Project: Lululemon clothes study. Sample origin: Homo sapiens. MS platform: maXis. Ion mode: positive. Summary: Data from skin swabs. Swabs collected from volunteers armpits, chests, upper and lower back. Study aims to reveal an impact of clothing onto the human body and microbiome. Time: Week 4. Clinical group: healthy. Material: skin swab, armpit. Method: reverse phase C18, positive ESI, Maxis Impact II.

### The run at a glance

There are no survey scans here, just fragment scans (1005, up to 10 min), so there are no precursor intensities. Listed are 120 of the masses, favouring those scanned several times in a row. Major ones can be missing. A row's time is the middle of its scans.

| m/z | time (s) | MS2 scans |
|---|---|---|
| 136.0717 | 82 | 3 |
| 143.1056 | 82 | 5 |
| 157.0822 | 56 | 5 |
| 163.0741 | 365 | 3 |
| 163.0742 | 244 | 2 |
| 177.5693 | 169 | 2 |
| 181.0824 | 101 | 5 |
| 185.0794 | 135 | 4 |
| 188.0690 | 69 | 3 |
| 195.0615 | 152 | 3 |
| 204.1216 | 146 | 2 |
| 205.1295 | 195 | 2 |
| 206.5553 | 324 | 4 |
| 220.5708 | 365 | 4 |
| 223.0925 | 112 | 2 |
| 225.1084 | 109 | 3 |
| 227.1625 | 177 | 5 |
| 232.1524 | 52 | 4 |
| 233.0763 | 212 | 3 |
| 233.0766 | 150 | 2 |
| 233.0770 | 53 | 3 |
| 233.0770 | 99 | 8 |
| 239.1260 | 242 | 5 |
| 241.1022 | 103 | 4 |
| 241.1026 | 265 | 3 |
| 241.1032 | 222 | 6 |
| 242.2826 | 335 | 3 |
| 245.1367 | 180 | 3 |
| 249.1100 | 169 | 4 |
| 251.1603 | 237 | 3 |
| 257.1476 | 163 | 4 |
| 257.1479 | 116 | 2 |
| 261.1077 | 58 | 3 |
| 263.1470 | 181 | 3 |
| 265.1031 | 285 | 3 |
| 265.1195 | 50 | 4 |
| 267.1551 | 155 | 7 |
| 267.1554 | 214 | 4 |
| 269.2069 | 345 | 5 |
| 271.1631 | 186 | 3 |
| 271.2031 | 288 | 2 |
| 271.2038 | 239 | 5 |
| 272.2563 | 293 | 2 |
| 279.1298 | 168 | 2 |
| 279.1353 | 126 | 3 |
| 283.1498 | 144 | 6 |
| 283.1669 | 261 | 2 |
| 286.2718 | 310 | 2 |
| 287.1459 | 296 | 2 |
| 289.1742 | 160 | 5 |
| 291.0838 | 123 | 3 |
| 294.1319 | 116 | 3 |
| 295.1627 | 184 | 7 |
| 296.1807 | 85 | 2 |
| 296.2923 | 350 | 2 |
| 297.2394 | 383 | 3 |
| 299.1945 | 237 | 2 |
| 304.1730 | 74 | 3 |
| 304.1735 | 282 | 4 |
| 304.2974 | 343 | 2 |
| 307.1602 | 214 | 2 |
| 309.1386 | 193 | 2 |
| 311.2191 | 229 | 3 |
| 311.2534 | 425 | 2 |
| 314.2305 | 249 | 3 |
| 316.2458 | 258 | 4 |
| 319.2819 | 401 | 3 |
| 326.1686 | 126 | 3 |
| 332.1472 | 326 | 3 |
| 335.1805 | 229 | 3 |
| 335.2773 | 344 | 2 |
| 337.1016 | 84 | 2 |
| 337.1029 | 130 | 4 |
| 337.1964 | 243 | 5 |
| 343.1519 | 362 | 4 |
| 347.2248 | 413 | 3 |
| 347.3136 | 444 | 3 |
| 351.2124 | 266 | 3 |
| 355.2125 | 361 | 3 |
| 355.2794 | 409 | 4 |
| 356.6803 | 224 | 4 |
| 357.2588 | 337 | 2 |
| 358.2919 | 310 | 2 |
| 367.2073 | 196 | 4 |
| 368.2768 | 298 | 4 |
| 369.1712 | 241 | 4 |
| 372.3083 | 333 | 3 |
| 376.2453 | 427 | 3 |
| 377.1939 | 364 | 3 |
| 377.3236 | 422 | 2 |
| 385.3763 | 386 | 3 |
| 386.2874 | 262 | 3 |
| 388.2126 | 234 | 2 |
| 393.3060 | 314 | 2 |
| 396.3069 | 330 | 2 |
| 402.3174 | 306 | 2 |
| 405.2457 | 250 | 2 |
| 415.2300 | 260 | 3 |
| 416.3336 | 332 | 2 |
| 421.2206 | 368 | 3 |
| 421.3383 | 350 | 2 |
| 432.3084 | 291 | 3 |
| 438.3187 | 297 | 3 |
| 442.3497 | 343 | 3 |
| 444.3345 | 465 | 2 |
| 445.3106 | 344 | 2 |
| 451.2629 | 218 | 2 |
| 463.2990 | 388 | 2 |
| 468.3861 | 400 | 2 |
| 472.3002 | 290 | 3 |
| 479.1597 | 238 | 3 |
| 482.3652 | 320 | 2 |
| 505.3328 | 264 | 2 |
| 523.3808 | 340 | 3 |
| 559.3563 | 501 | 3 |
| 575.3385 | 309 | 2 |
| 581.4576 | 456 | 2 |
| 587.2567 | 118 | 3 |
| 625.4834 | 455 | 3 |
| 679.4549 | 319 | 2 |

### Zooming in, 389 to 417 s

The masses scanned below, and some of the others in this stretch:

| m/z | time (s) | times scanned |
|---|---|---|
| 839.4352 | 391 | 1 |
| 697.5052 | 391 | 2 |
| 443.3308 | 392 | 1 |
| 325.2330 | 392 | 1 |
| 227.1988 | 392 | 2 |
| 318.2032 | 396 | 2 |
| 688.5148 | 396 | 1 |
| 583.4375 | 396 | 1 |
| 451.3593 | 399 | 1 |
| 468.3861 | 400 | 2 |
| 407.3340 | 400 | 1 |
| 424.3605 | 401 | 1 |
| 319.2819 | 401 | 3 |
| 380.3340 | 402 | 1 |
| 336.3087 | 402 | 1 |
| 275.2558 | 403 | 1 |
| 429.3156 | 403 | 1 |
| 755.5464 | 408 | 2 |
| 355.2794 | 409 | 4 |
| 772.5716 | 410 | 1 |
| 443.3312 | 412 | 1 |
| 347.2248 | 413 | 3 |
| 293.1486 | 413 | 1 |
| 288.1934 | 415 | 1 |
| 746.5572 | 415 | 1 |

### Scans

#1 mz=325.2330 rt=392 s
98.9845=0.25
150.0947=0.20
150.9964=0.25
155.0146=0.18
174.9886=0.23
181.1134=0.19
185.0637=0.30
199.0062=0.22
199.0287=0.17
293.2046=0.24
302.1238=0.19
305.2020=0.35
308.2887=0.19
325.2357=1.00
Composition C17H34NaO4+; not identified further. This ion alone may not settle the call. Some main peaks are unassigned, so the spectrum may be mixed.

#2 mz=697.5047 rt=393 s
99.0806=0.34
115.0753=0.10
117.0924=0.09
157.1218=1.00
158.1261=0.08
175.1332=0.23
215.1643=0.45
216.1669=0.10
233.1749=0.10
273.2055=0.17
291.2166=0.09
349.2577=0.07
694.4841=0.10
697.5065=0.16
Ion formula probably C36H73O12+.
Assigned peaks:
- 697.5065: C36H73O12+ (precursor)
- 349.2577: C18H37O6+
- 291.2166: C15H31O5+
- 273.2055: C15H29O4+
- 233.1749: C12H25O4+
- 215.1643: C12H23O3+
- 175.1332: C9H19O3+
- 157.1218: C9H17O2+
- 117.0924: C6H13O2+
- 115.0753: C6H11O2+
- 99.0806: C6H11O+
Ranked candidates:
- C=CCOCC(C)OCC(C)OCC(C)OCC(C)OCC(C)OCC(C)OCC(C)OCC(C)OCC(C)OCC(C)OCC(C)O as [M+H]+ (in silico): 0.13
- PPG (12), CC(O)COC(C)COC(C)COC(C)COC(C)COC(C)COC(C)COC(C)COC(C)COC(C)COC(C)COC(C)CO as [M+H-H2O]+: 0.03
- C=CCOC(C)COC(C)COC(C)COC(C)COC(C)COC(C)COC(C)COC(C)COC(C)COC(C)COC(C)CO as [M+H]+ (in silico): 0.03
- something else: 0.81

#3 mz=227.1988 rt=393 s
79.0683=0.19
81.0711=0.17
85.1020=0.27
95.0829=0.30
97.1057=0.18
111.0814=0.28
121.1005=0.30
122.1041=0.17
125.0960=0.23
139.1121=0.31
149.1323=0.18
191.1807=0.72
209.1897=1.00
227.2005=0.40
[M+H]+ of C14H26O2; a weak lead is delta-Tetradecalactone, CCCCCCCCCC1CCCC(=O)O1 or something close to it.
Assigned peaks:
- 227.2005: C14H27O2+ (precursor)
- 209.1897: C14H25O+ (loss of H2O)
- 191.1807: C14H23+ (loss of 2 H2O)
- 149.1323: C11H17+
- 139.1121: C9H15O+ (loss of C5H12O)
- 125.0960: C8H13O+ (loss of C6H14O)
- 121.1005: C9H13+
- 111.0814: C7H11O+ (loss of C7H16O)
- 85.1020: C6H13+ (loss of C8H14O2)
- 81.0711: C6H9+ (loss of C8H18O2)
Ranked candidates for C14H26O2 [M+H]+:
- delta-Tetradecalactone, CCCCCCCCCC1CCCC(=O)O1: 0.36
- gamma-Tetradecalactone, CCCCCCCCCCC1CCC(=O)O1: 0.07
- 8-heptyloxocan-2-one, CCCCCCCC1CCCCCC(=O)O1: 0.04
- something else: 0.53

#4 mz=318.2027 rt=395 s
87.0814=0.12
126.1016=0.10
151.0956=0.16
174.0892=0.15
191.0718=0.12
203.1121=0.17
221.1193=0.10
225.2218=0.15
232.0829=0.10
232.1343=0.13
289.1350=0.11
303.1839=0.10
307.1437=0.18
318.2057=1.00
Ion formula probably C19H28NO3+. A better scan would help confirm this.

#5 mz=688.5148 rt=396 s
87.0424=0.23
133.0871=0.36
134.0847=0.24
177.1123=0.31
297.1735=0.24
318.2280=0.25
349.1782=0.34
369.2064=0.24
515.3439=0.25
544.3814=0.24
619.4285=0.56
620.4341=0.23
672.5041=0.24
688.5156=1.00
Ion formula probably C34H74NO12+. A better scan would help confirm this.

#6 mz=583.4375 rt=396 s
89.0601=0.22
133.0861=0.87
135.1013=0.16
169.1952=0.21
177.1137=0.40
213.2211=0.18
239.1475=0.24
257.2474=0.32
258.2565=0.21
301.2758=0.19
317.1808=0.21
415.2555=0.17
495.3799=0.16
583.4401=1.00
[M+H]+ of C30H62O10; a weak lead is Polidocanol, CCCCCCCCCCCCOCCOCCOCCOCCOCCOCCOCCOCCOCCO or something close to it.
Assigned peaks:
- 583.4401: C30H63O10+ (precursor)
- 415.2555: C18H39O10+ (loss of C12H24)
- 301.2758: C18H37O3+
- 257.2474: C16H33O2+
- 239.1475: C10H23O6+
- 213.2211: C14H29O+
- 177.1137: C8H17O4+
- 169.1952: C12H25+
- 135.1013: C6H15O3+
- 133.0861: C6H13O3+
- 89.0601: C4H9O2+

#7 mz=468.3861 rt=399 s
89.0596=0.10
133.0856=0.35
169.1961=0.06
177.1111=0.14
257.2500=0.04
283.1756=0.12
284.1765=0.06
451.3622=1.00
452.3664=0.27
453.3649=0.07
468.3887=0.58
[M+NH4]+ of C24H50O7; a weak lead is Hexaethylene glycol monododecyl ether, CCCCCCCCCCCCOCCOCCOCCOCCOCCOCCO or something close to it. Likely class: Organooxygen compounds.
Assigned peaks:
- 468.3887: C24H54NO7+ (precursor)
- 451.3622: C24H51O7+ (loss of NH3)
- 283.1756: C12H27O7+ (loss of C12H27N)
- 257.2500: C16H33O2+
- 169.1961: C12H25+

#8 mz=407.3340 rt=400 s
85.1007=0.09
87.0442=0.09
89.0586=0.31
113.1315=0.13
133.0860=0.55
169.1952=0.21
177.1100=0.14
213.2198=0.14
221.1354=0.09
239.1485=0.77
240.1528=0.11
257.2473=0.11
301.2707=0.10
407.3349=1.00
[M+H]+ of C22H46O6. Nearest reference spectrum Laureth-5, CCCCCCCCCCCCOCCOCCOCCOCCOCCO; the fit is partial, so an isomer is as likely. Branching and double-bond position are not determined by this spectrum. Compound class: Organooxygen compounds.
Assigned peaks:
- 407.3349: C22H47O6+ (precursor)
- 239.1485: C10H23O6+ (loss of C12H24)
- 169.1952: C12H25+
- 113.1315: C8H17+
- 85.1007: C6H13+

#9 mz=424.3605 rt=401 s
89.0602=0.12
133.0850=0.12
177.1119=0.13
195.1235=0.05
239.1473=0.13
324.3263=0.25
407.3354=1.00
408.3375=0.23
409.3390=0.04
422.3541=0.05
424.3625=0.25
Comes out with scan 8, and the two masses fit one molecule, C22H46O6, as [M+H]+ there and [M+NH4]+ here. So this ion is probably C22H50NO6+.
Assigned peaks:
- 424.3625: C22H50NO6+ (precursor)
- 407.3354: C22H47O6+ (loss of NH3)
- 324.3263: C21H42NO+
- 239.1473: C10H23O6+ (loss of C12H27N)
- 195.1235: C8H19O5+

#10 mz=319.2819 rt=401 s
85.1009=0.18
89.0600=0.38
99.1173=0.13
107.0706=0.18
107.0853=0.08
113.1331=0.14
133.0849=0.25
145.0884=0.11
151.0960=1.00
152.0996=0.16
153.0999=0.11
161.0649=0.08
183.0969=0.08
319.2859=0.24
C18H39O4+; most likely C18H38O4 as [M+H]+. No structure assigned. Likely class: Organooxygen compounds.
Assigned peaks:
- 319.2859: C18H39O4+ (precursor)
- 151.0960: C6H15O4+ (loss of C12H24)
- 113.1331: C8H17+
- 107.0853: C8H11+
- 107.0706: C4H11O3+
- 99.1173: C7H15+
- 85.1009: C6H13+

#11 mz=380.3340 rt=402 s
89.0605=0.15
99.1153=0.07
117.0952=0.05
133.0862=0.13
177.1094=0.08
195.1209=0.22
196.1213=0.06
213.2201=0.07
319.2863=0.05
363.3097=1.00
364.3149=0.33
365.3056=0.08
[M+NH4]+ of C20H42O5; a weak lead is 3,6,9,12-Tetraoxatetracosan-1-ol, CCCCCCCCCCCCOCCOCCOCCOCCO or something close to it.
Assigned peaks:
- 363.3097: C20H43O5+ (loss of NH3)
- 319.2863: C18H39O4+ (loss of C2H7NO)
- 195.1209: C8H19O5+ (loss of C12H27N)
- 99.1153: C7H15+

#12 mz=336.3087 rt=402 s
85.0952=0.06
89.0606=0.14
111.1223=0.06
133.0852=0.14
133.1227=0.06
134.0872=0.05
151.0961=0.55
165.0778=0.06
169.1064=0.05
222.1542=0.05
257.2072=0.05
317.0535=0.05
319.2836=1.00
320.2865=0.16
Elutes with scan 10, and the two masses fit one molecule, C18H38O4, as [M+H]+ there and [M+NH4]+ here. Likely Triethylene Glycol Monododecyl Ether, CCCCCCCCCCCCOCCOCCOCCO or a close isomer (C18H38O4, [M+NH4]+). Likely class: Organooxygen compounds.
Assigned peaks:
- 319.2836: C18H39O4+ (loss of NH3)
- 151.0961: C6H15O4+ (loss of C12H27N)
- 133.1227: C7H17O2+

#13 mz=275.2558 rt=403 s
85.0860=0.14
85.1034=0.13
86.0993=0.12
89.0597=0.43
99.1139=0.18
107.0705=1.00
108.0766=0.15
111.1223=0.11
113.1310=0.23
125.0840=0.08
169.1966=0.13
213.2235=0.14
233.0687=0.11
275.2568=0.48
C16H35O3+; most likely C16H34O3 as [M+H]+. No structure assigned. A better scan would help confirm this.
Assigned peaks:
- 275.2568: C16H35O3+ (precursor)
- 213.2235: C14H29O+ (loss of C2H6O2)
- 169.1966: C12H25+ (loss of C4H10O3)
- 113.1310: C8H17+ (loss of C8H18O3)
- 107.0705: C4H11O3+ (loss of C12H24)
Ranked candidates for C16H34O3 [M+H]+:
- 2-(2-dodecoxyethoxy)ethanol, CCCCCCCCCCCCOCCOCCO: 0.32
- something else: 0.68

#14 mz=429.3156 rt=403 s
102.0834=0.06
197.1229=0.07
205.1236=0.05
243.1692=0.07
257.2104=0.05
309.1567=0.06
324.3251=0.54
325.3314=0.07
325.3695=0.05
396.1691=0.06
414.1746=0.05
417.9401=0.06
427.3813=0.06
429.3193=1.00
Comes out with scan 8, and the two masses fit one molecule, C22H46O6, as [M+H]+ there and [M+Na]+ here. So this ion is probably C22H46NaO6+.

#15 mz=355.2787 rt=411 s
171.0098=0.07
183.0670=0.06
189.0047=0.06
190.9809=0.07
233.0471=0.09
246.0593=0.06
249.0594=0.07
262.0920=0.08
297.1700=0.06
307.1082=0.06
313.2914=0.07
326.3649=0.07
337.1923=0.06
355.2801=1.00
Ion formula probably C19H40NaO4+. This ion alone may not settle the call.

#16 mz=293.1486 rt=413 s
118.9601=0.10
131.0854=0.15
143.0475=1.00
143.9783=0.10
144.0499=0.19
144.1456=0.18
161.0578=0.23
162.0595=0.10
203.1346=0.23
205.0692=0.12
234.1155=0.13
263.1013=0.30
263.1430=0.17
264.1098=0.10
Ion formula probably C18H22NaO2+. This ion alone may not settle the call.
Assigned peaks:
- 263.1430: C17H20NaO+ (loss of CH2O)
- 263.1013: C16H16NaO2+ (loss of C2H6)
- 161.0578: C8H10NaO2+ (loss of C10H12)
- 131.0854: C10H11+ (loss of C8H11NaO2)

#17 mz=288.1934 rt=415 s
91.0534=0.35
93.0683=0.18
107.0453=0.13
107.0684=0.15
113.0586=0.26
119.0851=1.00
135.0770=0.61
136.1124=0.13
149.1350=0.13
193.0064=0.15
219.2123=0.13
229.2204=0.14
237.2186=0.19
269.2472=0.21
Composition C18H26NO2+; not identified further. A better scan would help confirm this. Some main peaks are unassigned, so the spectrum may be mixed.

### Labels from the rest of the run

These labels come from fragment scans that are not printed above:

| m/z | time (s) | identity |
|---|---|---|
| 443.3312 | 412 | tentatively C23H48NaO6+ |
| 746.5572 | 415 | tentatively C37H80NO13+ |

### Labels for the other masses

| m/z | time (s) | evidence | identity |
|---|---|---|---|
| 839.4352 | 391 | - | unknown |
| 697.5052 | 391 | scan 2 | tentatively C36H73O12+ |
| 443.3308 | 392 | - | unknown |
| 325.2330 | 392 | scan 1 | probably C17H34NaO4+ (the spectrum may be mixed) |
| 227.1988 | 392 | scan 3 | tentatively delta-Tetradecalactone or an isomer, C14H26O2 [M+H]+ |
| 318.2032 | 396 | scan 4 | tentatively C19H28NO3+ |
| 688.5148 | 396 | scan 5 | tentatively C34H74NO12+ |
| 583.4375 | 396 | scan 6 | tentatively Polidocanol or an isomer, C30H62O10 [M+H]+, usually a lab contaminant |
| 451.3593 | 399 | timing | probably [M+H]+ of the molecule that gives 468.3861 (tentatively Hexaethylene glycol monododecyl ether or an isomer), usually a lab contaminant |
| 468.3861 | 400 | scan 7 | tentatively Hexaethylene glycol monododecyl ether or an isomer, C24H50O7 [M+NH4]+, usually a lab contaminant |
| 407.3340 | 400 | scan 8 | tentatively Laureth-5 or an isomer, C22H46O6 [M+H]+, usually a lab contaminant |
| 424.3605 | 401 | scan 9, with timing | probably [M+NH4]+ of the molecule that gives 407.3340 (tentatively Laureth-5 or an isomer), usually a lab contaminant |
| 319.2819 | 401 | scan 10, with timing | probably [M+H]+ of the molecule that gives 336.3087 (likely Triethylene Glycol Monododecyl Ether or an isomer), usually a lab contaminant |
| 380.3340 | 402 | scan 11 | tentatively 3,6,9,12-Tetraoxatetracosan-1-ol or an isomer, C20H42O5 [M+NH4]+, usually a lab contaminant |
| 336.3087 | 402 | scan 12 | likely Triethylene Glycol Monododecyl Ether or an isomer, C18H38O4 [M+NH4]+, usually a lab contaminant |
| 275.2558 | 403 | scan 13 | probably C16H34O3 [M+H]+ |
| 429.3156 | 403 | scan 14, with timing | probably [M+Na]+ of the molecule that gives 407.3340 (tentatively Laureth-5 or an isomer), usually a lab contaminant |
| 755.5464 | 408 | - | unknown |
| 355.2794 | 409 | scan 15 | tentatively C19H40NaO4+ |
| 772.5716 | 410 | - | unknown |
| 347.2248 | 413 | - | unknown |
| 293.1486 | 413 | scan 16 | tentatively C18H22NaO2+ |
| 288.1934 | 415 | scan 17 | probably C18H26NO2+ (the spectrum may be mixed) |

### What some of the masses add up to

- At 400 s, 2 masses probably come from one molecule, tentatively Hexaethylene glycol monododecyl ether or an isomer (C24H50O7), usually a lab contaminant: 468.3861 [M+NH4]+ and 451.3593 [M+H]+.
- At 400 s, 3 masses probably come from one molecule, tentatively Laureth-5 or an isomer (C22H46O6), usually a lab contaminant: 407.3340 [M+H]+, 429.3156 [M+Na]+ and 424.3605 [M+NH4]+.
- At 402 s, 2 masses probably come from one molecule, likely Triethylene Glycol Monododecyl Ether or an isomer (C18H38O4), usually a lab contaminant: 336.3087 [M+NH4]+ and 319.2819 [M+H]+.